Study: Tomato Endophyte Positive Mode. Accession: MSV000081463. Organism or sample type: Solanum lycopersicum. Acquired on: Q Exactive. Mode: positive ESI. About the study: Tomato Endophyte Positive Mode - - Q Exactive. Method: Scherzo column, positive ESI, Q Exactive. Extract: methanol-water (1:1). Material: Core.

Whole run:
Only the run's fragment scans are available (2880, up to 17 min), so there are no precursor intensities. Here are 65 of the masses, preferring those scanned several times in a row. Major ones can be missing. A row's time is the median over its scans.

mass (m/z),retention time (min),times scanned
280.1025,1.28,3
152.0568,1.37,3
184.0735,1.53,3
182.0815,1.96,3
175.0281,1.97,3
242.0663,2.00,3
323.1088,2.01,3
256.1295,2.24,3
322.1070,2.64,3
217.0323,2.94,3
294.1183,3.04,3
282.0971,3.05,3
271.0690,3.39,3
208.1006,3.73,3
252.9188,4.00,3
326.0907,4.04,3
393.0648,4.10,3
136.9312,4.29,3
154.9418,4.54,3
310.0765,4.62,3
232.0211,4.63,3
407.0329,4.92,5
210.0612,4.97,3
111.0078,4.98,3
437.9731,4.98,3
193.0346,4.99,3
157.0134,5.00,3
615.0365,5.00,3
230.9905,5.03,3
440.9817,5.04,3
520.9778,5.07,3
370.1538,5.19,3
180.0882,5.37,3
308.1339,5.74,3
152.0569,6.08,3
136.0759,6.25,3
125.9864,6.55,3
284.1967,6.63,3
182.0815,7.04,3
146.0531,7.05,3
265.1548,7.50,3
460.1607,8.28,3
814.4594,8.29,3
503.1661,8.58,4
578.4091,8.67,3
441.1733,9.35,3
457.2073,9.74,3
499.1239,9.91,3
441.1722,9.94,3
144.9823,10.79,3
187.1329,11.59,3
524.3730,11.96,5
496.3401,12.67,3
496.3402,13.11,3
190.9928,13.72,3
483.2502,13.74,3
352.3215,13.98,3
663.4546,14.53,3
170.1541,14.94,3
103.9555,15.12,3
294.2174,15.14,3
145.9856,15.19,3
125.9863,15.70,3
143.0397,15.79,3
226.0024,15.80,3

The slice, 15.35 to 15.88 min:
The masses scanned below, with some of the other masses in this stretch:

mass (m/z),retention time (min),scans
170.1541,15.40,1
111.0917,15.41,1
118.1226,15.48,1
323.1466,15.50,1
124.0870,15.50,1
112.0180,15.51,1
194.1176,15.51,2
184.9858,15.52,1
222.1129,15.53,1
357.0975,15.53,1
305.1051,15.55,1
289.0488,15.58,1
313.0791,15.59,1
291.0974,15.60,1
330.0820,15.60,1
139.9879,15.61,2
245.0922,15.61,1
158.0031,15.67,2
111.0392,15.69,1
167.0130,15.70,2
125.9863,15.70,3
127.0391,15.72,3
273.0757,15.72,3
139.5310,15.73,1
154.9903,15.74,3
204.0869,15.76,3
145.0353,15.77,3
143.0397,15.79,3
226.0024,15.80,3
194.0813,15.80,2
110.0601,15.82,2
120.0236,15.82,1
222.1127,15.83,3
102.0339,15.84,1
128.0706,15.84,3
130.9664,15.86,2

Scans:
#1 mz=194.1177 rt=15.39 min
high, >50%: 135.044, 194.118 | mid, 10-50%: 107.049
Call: Composition C11H16NO2+; not identified further.
Peaks:
107.049 C7H7O+
135.044 C8H7O2+
194.118 C11H16NO2+ (precursor)

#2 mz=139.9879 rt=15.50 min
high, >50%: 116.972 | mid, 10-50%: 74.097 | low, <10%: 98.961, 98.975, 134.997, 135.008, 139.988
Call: Likely inorganic or metal-containing ion. This scan alone may not settle the call.

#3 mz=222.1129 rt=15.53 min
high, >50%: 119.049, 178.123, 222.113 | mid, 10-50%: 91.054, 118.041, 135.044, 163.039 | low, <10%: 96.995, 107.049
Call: Composition C12H16NO3+; not identified further.
Peaks:
91.054 C7H7+
107.049 C7H7O+
118.041 C8H6O+•
119.049 C8H7O+
135.044 C8H7O2+
163.039 C9H7O3+
178.123 C11H16NO+
222.113 C12H16NO3+ (precursor)

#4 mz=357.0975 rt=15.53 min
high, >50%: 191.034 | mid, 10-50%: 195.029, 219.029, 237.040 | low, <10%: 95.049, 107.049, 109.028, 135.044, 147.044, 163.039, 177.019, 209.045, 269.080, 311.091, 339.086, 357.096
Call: Composition C19H17O7+; not identified further.
Peaks:
163.039 C9H7O3+
191.034 C10H7O4+
195.029 C9H7O5+
209.045 C10H9O5+
219.029 C11H7O5+
237.040 C11H9O6+
311.091 C18H15O5+
357.096 C19H17O7+ (precursor)

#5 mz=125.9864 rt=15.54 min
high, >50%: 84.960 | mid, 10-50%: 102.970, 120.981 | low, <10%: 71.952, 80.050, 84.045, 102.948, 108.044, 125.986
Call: Likely calcium adduct ion: CaC3H4NO2+.

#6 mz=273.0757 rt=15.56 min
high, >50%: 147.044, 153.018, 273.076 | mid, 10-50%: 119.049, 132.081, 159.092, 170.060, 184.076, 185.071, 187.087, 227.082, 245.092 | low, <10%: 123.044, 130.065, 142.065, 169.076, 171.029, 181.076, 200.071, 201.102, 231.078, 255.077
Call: [M+H]+ of C15H12O5; probably naringenin, O=C1CC(c2ccc(O)cc2)Oc2cc(O)cc(O)c21 or a near isomer.

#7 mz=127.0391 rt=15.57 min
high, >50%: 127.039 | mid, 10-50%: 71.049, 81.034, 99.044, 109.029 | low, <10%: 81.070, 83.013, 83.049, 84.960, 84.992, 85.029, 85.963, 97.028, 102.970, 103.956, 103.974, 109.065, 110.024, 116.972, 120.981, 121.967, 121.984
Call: Composition C6H7O3+; not identified further.
Peaks:
71.049 C4H7O+
81.034 C5H5O+
83.013 C4H3O2+
83.049 C5H7O+
84.992 C3HO3+
85.029 C4H5O2+
97.028 C5H5O2+
99.044 C5H7O2+
109.029 C6H5O2+
127.039 C6H7O3+ (precursor)

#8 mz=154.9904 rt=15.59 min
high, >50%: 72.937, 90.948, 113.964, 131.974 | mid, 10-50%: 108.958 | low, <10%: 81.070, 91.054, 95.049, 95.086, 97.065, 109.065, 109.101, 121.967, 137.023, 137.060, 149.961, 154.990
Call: Likely inorganic or metal-containing ion.

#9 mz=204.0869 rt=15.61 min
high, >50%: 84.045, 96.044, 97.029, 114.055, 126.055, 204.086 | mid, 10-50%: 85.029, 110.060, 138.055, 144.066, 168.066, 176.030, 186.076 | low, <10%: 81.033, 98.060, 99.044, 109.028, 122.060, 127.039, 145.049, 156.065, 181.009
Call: Composition C8H14NO5+; not identified further. Class: Organooxygen compounds.
Peaks:
84.045 C4H6NO+
85.029 C4H5O2+
96.044 C5H6NO+
97.029 C5H5O2+
98.060 C5H8NO+
99.044 C5H7O2+
109.028 C6H5O2+
110.060 C6H8NO+
114.055 C5H8NO2+
122.060 C7H8NO+
126.055 C6H8NO2+
127.039 C6H7O3+
138.055 C7H8NO2+
144.066 C6H10NO3+
145.049 C6H9O4+
156.065 C7H10NO3+
168.066 C8H10NO3+
186.076 C8H12NO4+
204.086 C8H14NO5+ (precursor)

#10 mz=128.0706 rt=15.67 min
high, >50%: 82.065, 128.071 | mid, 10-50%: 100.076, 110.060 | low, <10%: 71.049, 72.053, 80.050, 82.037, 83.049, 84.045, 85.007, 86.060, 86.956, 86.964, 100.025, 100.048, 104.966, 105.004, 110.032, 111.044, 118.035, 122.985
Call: Composition C6H10NO2+; not identified further.
Peaks:
80.050 C5H6N+
82.065 C5H8N+
83.049 C5H7O+
86.060 C4H8NO+
100.076 C5H10NO+
110.060 C6H8NO+
128.071 C6H10NO2+ (precursor)

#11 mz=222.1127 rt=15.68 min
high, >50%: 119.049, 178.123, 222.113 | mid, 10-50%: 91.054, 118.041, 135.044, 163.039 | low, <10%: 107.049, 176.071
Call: Composition C12H16NO3+; not identified further.
Peaks:
91.054 C7H7+
107.049 C7H7O+
118.041 C8H6O+•
119.049 C8H7O+
135.044 C8H7O2+
163.039 C9H7O3+
178.123 C11H16NO+
222.113 C12H16NO3+ (precursor)

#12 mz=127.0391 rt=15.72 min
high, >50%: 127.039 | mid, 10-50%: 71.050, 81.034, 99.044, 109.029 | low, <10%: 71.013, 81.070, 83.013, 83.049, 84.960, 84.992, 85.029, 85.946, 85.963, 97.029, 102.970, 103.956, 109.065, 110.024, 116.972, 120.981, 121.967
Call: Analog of patulin (O=C1C=C2C(=CCOC2O)O1); mass difference -27.9949, -CO. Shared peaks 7, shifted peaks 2. Likely C6H6O3, observed as [M+H]+. The scaffold is a hypothesis.
Peaks:
71.013 C3H3O2+
71.050 C4H7O+
81.034 C5H5O+
83.013 C4H3O2+
83.049 C5H7O+
85.029 C4H5O2+
99.044 C5H7O2+
109.029 C6H5O2+
127.039 C6H7O3+ (precursor)

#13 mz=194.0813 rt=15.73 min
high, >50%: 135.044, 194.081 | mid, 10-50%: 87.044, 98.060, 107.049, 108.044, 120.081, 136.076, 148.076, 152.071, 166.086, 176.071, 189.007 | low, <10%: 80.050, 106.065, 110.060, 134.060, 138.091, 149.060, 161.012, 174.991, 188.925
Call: Composition C10H12NO3+; not identified further.
Peaks:
80.050 C5H6N+
87.044 C4H7O2+
98.060 C5H8NO+
106.065 C7H8N+
107.049 C7H7O+
108.044 C6H6NO+
110.060 C6H8NO+
120.081 C8H10N+
134.060 C8H8NO+
135.044 C8H7O2+
136.076 C8H10NO+
138.091 C8H12NO+
148.076 C9H10NO+
149.060 C9H9O2+
152.071 C8H10NO2+
166.086 C9H12NO2+
176.071 C10H10NO2+
194.081 C10H12NO3+ (precursor)

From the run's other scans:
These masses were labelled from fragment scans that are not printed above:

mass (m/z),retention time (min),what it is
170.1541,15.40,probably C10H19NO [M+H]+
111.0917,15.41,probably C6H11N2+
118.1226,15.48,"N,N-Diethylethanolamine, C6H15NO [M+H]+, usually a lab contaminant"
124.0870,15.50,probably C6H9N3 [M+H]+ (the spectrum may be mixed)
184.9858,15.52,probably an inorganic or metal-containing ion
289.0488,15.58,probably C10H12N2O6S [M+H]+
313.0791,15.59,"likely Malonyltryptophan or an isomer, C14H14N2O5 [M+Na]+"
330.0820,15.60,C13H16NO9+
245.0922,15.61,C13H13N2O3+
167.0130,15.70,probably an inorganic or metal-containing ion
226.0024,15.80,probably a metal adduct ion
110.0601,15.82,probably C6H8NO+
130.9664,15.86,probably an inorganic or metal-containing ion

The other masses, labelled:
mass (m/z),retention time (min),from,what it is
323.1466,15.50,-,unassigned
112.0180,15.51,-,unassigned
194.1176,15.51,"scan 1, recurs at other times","C11H16NO2+ (perhaps background, or a peak's tail)"
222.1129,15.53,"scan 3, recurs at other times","C12H16NO3+ (perhaps background, or a peak's tail)"
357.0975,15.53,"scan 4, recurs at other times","C19H17O7+ (perhaps background, or a peak's tail)"
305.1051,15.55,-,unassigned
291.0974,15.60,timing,probably [M+H]+ of the molecule that gives 313.0791 (likely Malonyltryptophan or an isomer)
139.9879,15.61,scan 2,probably an inorganic or metal-containing ion
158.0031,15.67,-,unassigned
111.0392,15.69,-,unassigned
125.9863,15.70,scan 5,probably a calcium adduct ion
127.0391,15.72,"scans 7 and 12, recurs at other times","probably C6H6O3 [M+H]+ (perhaps background, or a peak's tail)"
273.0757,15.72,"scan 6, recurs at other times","likely naringenin or an isomer, C15H12O5 [M+H]+ (perhaps background, or a peak's tail)"
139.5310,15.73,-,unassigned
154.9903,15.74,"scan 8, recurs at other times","probably an inorganic or metal-containing ion (perhaps background, or a peak's tail)"
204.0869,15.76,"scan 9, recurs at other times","C8H14NO5+ (perhaps background, or a peak's tail)"
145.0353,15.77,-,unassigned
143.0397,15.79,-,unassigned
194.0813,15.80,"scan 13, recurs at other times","C10H12NO3+ (perhaps background, or a peak's tail)"
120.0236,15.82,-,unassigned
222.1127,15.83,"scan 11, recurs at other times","C12H16NO3+ (perhaps background, or a peak's tail)"
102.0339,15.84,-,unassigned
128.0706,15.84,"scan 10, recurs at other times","C6H10NO2+ (perhaps background, or a peak's tail)"

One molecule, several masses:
- At 15.59 min, 2 masses probably come from one molecule, likely Malonyltryptophan or an isomer (C14H14N2O5): 313.0791 [M+Na]+ and 291.0974 [M+H]+.